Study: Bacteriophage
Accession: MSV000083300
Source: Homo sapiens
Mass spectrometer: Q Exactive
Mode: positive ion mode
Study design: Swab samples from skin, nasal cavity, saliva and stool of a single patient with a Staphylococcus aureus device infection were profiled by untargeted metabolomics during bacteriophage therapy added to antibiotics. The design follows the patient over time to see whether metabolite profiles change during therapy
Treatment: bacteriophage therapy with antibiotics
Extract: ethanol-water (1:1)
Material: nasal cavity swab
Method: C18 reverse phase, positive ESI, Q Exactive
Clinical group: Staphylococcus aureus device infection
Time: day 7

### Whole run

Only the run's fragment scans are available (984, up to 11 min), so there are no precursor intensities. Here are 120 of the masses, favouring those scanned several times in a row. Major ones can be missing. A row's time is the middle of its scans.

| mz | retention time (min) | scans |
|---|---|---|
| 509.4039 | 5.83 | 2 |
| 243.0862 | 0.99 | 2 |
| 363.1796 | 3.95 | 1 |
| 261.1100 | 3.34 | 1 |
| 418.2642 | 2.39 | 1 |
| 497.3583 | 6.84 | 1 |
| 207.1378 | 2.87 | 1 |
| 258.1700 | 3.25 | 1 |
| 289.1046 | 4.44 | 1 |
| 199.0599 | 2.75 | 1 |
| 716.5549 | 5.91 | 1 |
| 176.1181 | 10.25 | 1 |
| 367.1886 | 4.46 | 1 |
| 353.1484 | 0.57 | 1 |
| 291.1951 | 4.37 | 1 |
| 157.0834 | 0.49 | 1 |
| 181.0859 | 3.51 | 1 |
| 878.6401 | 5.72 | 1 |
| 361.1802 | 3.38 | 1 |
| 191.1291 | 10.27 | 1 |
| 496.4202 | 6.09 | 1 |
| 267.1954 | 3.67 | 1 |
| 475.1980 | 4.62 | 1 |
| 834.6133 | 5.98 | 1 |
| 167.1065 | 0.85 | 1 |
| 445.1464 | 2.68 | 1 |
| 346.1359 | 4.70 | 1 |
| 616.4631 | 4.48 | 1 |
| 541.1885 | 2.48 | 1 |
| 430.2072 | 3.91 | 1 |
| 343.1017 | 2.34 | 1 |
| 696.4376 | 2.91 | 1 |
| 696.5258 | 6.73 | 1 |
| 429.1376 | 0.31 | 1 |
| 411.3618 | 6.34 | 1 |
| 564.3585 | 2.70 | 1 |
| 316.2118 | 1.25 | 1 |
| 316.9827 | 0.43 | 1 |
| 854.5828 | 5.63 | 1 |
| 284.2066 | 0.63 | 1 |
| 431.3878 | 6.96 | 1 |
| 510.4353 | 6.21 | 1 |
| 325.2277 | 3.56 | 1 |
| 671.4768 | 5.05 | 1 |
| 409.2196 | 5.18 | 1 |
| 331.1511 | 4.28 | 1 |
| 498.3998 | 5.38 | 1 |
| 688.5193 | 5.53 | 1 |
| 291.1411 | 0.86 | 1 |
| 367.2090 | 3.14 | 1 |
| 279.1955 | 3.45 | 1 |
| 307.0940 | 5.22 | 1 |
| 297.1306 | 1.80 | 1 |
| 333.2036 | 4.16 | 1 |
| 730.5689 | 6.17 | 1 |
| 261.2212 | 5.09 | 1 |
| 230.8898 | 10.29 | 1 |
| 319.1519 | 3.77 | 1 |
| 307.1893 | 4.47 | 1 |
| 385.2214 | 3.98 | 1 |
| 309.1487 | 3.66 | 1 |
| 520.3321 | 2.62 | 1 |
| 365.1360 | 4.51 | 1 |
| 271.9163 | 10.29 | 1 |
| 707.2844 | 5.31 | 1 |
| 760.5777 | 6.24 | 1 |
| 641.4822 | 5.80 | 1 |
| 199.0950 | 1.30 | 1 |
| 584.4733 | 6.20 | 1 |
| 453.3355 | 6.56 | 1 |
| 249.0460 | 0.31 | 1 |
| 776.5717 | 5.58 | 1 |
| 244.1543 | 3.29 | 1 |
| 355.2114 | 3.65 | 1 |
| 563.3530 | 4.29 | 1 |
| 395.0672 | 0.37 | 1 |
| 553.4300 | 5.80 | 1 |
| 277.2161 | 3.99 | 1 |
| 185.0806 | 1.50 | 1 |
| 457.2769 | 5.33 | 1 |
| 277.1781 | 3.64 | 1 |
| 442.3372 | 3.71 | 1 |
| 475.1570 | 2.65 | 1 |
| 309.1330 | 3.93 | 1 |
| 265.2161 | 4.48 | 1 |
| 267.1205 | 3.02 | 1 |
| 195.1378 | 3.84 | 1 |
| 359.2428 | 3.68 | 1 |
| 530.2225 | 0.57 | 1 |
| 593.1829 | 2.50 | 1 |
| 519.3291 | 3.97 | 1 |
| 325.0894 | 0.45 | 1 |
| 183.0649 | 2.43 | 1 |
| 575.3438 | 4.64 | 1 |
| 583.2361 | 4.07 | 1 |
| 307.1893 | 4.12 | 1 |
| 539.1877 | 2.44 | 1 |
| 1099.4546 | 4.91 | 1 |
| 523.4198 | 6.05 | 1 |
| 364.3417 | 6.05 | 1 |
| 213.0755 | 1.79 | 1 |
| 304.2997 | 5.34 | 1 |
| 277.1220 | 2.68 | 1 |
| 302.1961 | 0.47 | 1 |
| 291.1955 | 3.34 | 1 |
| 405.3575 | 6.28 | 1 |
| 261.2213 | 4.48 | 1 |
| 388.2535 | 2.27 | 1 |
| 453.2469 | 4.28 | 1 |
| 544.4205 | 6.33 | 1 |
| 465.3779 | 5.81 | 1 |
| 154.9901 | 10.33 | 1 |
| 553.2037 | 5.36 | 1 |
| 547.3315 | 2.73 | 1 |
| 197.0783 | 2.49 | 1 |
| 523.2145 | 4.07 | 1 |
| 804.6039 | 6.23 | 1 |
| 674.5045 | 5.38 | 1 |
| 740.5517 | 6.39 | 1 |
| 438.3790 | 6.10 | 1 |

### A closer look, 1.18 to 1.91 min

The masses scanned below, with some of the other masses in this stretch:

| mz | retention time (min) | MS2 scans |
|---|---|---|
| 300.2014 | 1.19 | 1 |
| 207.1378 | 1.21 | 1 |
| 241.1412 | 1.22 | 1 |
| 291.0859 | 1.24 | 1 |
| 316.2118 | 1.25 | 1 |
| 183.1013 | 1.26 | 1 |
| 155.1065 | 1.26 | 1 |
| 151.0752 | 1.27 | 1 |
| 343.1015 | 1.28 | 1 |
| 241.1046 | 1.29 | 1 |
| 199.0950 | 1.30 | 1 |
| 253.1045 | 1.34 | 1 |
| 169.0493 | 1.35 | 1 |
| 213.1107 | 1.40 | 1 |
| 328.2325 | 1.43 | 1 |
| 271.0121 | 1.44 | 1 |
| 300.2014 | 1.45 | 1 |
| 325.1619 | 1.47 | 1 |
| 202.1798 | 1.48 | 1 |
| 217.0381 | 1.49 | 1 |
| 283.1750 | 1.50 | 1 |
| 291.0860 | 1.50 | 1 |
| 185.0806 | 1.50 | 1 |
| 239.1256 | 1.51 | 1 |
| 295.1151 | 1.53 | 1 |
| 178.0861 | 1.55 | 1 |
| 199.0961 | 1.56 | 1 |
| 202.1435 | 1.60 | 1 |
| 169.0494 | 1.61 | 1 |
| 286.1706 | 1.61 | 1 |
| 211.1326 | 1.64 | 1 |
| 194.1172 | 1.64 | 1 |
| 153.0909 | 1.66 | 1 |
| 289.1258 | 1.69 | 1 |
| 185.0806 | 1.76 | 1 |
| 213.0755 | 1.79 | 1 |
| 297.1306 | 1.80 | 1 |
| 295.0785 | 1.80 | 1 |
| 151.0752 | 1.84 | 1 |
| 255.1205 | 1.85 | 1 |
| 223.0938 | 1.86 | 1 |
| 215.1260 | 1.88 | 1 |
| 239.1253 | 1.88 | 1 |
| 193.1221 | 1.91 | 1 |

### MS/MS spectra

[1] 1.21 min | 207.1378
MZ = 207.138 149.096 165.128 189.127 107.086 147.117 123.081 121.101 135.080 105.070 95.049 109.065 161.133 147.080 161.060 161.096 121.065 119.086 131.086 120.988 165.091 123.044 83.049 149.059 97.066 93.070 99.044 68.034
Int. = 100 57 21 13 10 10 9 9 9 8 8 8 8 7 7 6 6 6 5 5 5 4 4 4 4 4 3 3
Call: Likely formula C13H18O2 ([M+H]+, ion C13H19O2+). Estimated probability 0.77.
Candidates for C13H18O2 [M+H]+, with the chance of each:
- 4-Oxo-b-ionone, CC(=O)C=CC1=C(C)C(=O)CCC1(C)C 0.07
- CC1=CCC2(O1)C(C)=CC(=O)CC2(C)C 0.06
- 3,5,5-trimethyl-4-[(E)-3-oxobut-1-enyl]cyclohex-3-en-1-one, CC(=O)C=CC1=C(C)CC(=O)CC1(C)C 0.05
- none of these 0.82
Peak formulas, by exact mass:
- m/z 207.138 C13H19O2+ (precursor)
- m/z 189.127 C13H17O+ loss of H2O
- m/z 165.128 C11H17O+ loss of C2H2O
- m/z 165.091 C10H13O2+ loss of C3H6
- m/z 161.133 C12H17+ loss of CH2O2
- m/z 161.096 C11H13O+ loss of C2H6O
- m/z 149.096 C10H13O+ loss of C3H6O
- m/z 149.059 C9H9O2+ loss of C4H10
- m/z 147.117 C11H15+ loss of C2H4O2
- m/z 147.080 C10H11O+ loss of C3H8O
- m/z 135.080 C9H11O+ loss of C4H8O
- m/z 131.086 C10H11+ loss of C3H8O2
- m/z 123.081 C8H11O+ loss of C5H8O
- m/z 123.044 C7H7O2+ loss of C6H12
- m/z 121.101 C9H13+ loss of C4H6O2
- m/z 121.065 C8H9O+ loss of C5H10O
- m/z 119.086 C9H11+ loss of C4H8O2
- m/z 109.065 C7H9O+ loss of C6H10O
- m/z 107.086 C8H11+
- m/z 105.070 C8H9+
- m/z 99.044 C5H7O2+
- m/z 95.049 C6H7O+
- m/z 93.070 C7H9+
- m/z 83.049 C5H7O+

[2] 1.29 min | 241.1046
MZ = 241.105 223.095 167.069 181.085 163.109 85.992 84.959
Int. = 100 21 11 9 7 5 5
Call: Tentative composition C10H18NaO5+. A better scan would help confirm this.

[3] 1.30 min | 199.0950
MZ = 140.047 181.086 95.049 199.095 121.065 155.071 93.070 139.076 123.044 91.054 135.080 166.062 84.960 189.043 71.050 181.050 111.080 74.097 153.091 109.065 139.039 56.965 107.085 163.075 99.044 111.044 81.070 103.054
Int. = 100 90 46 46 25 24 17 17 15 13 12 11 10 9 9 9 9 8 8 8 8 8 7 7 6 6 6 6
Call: Precursor loses CH2O2 + H2O to 135.080. Small ions: 155.071 C8H11O3+, 153.091 C9H13O2+, 139.076 C8H11O2+, 139.039 C7H7O3+, 135.080 C9H11O+, 123.044 C7H7O2+, 121.065 C8H9O+, 111.080 C7H11O+, 111.044 C6H7O2+, 109.065 C7H9O+, 107.085 C8H11+, 99.044 C5H7O2+, 95.049 C6H7O+, 93.070 C7H9+, 91.054 C7H7+, 81.070 C6H9+, 71.050 C4H7O+.

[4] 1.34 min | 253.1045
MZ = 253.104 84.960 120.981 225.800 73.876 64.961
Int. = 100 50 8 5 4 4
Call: Tentative composition C11H18NaO5+. A better scan would help confirm this.

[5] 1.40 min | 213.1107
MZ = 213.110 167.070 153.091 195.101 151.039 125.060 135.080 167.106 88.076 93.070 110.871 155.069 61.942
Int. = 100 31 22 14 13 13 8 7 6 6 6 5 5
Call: Precursor loses H2O to 195.101, CH2O2 to 167.106. Small ions: 167.070 C9H11O3+, 153.091 C9H13O2+, 135.080 C9H11O+, 125.060 C7H9O2+, 93.070 C7H9+, 88.076 C4H10NO+.

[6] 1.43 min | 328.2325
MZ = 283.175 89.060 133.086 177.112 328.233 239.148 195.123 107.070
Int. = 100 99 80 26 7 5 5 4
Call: Tentatively CCOCCOCCOCCOCCOCCOCCO (C14H30O7, [M+NH4]+). Estimated probability 0.63. Class: Organooxygen compounds.
Candidates for C14H30O7 [M+NH4]+, with the chance of each:
- CCOCCOCCOCCOCCOCCOCCO 0.63
- none of these 0.37
Peak formulas, by exact mass:
- m/z 328.233 C14H34NO7+ (precursor)
- m/z 283.175 C12H27O7+ loss of C2H7N
- m/z 239.148 C10H23O6+ loss of C4H11NO
- m/z 195.123 C8H19O5+
- m/z 177.112 C8H17O4+
- m/z 133.086 C6H13O3+
- m/z 107.070 C4H11O3+
- m/z 89.060 C4H9O2+

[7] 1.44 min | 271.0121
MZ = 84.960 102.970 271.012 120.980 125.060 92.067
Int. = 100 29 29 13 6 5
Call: Likely inorganic or metal-containing ion. Estimated probability 0.80.

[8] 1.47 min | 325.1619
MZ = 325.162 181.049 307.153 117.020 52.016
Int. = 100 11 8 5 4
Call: Tentative composition C15H26NaO6+. A better scan would help confirm this.

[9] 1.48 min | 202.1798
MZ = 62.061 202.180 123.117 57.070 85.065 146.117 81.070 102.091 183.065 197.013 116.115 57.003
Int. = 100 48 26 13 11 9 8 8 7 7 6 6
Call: Likely 4-Hydroxy-1-(2-hydroxyethyl)-2,2,6,6-tetramethylpiperidine, CC1(C)CC(O)CC(C)(C)N1CCO (C11H23NO2, [M+H]+). Estimated probability 0.85.
Candidates for C11H23NO2 [M+H]+, with the chance of each:
- 4-Hydroxy-1-(2-hydroxyethyl)-2,2,6,6-tetramethylpiperidine, CC1(C)CC(O)CC(C)(C)N1CCO 0.85
- none of these 0.15
Peak formulas, by exact mass:
- m/z 202.180 C11H24NO2+ (precursor)
- m/z 146.117 C7H16NO2+ loss of C4H8
- m/z 123.117 C9H15+
- m/z 102.091 C5H12NO+
- m/z 85.065 C5H9O+
- m/z 81.070 C6H9+
- m/z 62.061 C2H8NO+
- m/z 57.070 C4H9+

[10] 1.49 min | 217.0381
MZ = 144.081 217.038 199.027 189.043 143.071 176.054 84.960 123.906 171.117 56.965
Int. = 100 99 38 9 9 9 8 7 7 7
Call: Precursor loses H2O to 199.027.

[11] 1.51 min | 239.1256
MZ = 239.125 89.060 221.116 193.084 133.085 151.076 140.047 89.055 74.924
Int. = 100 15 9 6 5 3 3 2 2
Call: Tentative composition C11H20NaO4+. Estimated probability 0.84.
Peak formulas, by exact mass:
- m/z 239.125 C11H20NaO4+ (precursor)
- m/z 193.084 C9H14NaO3+ loss of C2H6O
- m/z 151.076 C9H11O2+
- m/z 133.085 C6H13O3+
- m/z 89.060 C4H9O2+

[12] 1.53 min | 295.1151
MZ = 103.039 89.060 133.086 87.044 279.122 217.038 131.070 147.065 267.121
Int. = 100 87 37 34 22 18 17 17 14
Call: Precursor loses CO to 267.121. Small ions: 147.065 C6H11O4+, 133.086 C6H13O3+, 131.070 C6H11O3+, 103.039 C4H7O3+, 89.060 C4H9O2+, 87.044 C4H7O2+. Commonly read as 133.086 (polyethylene glycol unit), 89.060 (polyethylene glycol unit), though other structures fit. Ranked ion formulas (unconfirmed): C13H20NaO6+ 0.28.

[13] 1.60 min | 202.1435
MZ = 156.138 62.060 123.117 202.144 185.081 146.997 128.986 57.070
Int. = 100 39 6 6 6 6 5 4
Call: Likely formula C10H19NO3 ([M+H]+, ion C10H20NO3+). Estimated probability 0.80. Class: Carboxylic acids and derivatives.
Peak formulas, by exact mass:
- m/z 202.144 C10H20NO3+ (precursor)
- m/z 156.138 C9H18NO+ loss of CH2O2
- m/z 123.117 C9H15+ loss of CH5NO3
- m/z 62.060 C2H8NO+
- m/z 57.070 C4H9+

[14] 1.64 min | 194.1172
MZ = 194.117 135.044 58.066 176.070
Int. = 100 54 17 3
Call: Likely formula C11H16NO2 ([M]+, ion C11H16NO2+). Estimated probability 0.87.
Candidates for C11H16NO2 [M]+, with the chance of each:
- (4-carboxyphenyl)methyl-trimethylazanium, C[N+](C)(C)Cc1ccc(C(=O)O)cc1 0.51
- (3-carboxyphenyl)methyl-trimethylazanium, C[N+](C)(C)Cc1cccc(C(=O)O)c1 0.06
- none of these 0.43
Peak formulas, by exact mass:
- m/z 194.117 C11H16NO2+ (precursor)
- m/z 135.044 C8H7O2+ loss of C3H9N
- m/z 58.066 C3H8N+

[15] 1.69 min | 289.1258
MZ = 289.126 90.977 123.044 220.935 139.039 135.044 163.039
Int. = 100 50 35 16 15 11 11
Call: Small ions: 123.044 C7H7O2+.

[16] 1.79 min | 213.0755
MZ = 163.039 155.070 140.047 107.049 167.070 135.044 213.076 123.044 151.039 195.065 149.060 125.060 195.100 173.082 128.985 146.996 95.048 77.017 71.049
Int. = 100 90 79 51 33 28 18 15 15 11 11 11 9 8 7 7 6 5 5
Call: Likely Danielone, COc1cc(C(=O)CO)cc(OC)c1O (C10H12O5, [M+H]+). Estimated probability 0.75.
Candidates for C10H12O5 [M+H]+, with the chance of each:
- Danielone, COc1cc(C(=O)CO)cc(OC)c1O 0.75
- none of these 0.25
Peak formulas, by exact mass:
- m/z 213.076 C10H13O5+ (precursor)
- m/z 195.065 C10H11O4+ loss of H2O
- m/z 167.070 C9H11O3+ loss of CH2O2
- m/z 163.039 C9H7O3+
- m/z 155.070 C8H11O3+ from *c1cc(OC)c(O)c(OC)c1
- m/z 151.039 C8H7O3+ loss of C2H6O2
- m/z 149.060 C9H9O2+ loss of CH2O2 + H2O
- m/z 140.047 C7H8O3+•
- m/z 135.044 C8H7O2+ methylenedioxybenzyl or methoxybenzoyl
- m/z 125.060 C7H9O2+ loss of C3H4O3
- m/z 123.044 C7H7O2+ loss of C3H6O3
- m/z 107.049 C7H7O+
- m/z 95.048 C6H7O+
- m/z 71.049 C4H7O+

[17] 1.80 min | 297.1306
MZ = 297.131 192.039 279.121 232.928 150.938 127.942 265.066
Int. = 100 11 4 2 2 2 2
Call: Tentative composition C13H22NaO6+. Another ion of the same compound would help confirm this. Estimated probability 0.56.
Peak formulas, by exact mass:
- m/z 297.131 C13H22NaO6+ (precursor)
- m/z 279.121 C13H20NaO5+ loss of H2O

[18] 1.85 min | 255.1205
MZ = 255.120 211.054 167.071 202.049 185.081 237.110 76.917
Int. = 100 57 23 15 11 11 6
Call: Tentative composition C11H20NaO5+. A better scan would help confirm this.

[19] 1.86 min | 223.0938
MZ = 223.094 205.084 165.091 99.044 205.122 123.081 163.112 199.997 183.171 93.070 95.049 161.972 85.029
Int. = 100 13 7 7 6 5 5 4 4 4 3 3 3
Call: Tentative composition C10H16NaO4+. Estimated probability 0.83.
Peak formulas, by exact mass:
- m/z 223.094 C10H16NaO4+ (precursor)
- m/z 205.084 C10H14NaO3+ loss of H2O
- m/z 165.091 C10H13O2+
- m/z 123.081 C8H11O+
- m/z 99.044 C5H7O2+
- m/z 95.049 C6H7O+
- m/z 93.070 C7H9+
- m/z 85.029 C4H5O2+

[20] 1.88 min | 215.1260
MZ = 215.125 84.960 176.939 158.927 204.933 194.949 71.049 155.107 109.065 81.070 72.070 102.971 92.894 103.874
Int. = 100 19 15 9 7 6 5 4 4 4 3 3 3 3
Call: Likely inorganic or metal-containing ion. Estimated probability 0.80.

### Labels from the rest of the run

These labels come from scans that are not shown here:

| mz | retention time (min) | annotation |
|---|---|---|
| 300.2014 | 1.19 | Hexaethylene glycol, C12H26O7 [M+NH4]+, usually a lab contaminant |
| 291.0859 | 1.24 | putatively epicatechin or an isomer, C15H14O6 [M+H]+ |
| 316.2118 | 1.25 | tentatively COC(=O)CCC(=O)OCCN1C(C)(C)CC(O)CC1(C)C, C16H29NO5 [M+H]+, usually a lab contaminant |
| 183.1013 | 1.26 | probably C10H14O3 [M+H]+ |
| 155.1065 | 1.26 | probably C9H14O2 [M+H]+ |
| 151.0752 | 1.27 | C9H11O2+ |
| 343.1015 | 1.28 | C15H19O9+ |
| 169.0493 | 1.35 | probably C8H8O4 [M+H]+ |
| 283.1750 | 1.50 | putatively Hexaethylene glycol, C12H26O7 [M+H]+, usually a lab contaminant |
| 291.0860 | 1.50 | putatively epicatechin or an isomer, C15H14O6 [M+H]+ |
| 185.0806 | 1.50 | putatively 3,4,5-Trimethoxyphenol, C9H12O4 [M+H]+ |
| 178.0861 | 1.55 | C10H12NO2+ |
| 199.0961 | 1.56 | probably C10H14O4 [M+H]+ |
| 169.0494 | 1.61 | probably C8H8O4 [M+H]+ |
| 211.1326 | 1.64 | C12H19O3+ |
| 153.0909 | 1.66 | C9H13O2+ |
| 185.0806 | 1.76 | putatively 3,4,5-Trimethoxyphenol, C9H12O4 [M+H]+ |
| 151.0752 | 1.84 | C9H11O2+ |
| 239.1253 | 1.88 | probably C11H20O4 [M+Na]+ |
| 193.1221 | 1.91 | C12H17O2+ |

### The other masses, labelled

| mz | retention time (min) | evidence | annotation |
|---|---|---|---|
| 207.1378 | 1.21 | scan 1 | probably C13H18O2 [M+H]+ |
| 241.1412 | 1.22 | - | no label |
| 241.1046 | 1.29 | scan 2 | tentatively C10H18NaO5+ |
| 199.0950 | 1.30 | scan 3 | no label |
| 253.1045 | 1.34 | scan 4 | tentatively C11H18NaO5+ |
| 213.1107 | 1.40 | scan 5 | no label |
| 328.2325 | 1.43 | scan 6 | tentatively CCOCCOCCOCCOCCOCCOCCO, C14H30O7 [M+NH4]+, usually a lab contaminant |
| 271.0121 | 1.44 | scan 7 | probably an inorganic or metal-containing ion |
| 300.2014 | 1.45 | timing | probably [M+NH4]+ of the molecule that gives 283.1750 (putatively Hexaethylene glycol), usually a lab contaminant |
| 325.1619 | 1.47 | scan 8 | tentatively C15H26NaO6+ |
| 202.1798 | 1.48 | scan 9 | likely 4-Hydroxy-1-(2-hydroxyethyl)-2,2,6,6-tetramethylpiperidine, C11H23NO2 [M+H]+, usually a lab contaminant |
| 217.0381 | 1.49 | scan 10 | no label |
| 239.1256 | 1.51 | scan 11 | tentatively C11H20NaO4+ |
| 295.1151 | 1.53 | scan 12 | no label |
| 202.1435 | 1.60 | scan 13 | probably C10H19NO3 [M+H]+ |
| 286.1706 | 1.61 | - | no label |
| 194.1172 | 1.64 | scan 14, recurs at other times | probably C11H16NO2 [M]+ (perhaps background, or a peak's tail) |
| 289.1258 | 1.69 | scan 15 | no label |
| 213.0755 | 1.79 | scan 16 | likely Danielone, C10H12O5 [M+H]+ |
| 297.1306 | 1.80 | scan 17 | tentatively C13H22NaO6+ |
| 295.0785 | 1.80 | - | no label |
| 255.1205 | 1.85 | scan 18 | tentatively C11H20NaO5+ |
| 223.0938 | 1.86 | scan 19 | tentatively C10H16NaO4+ |
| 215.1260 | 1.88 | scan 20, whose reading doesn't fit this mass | no label |

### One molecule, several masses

- At 1.50 min, 2 masses probably come from one molecule, putatively Hexaethylene glycol (C12H26O7), usually a lab contaminant: 283.1750 [M+H]+ and 300.2014 [M+NH4]+.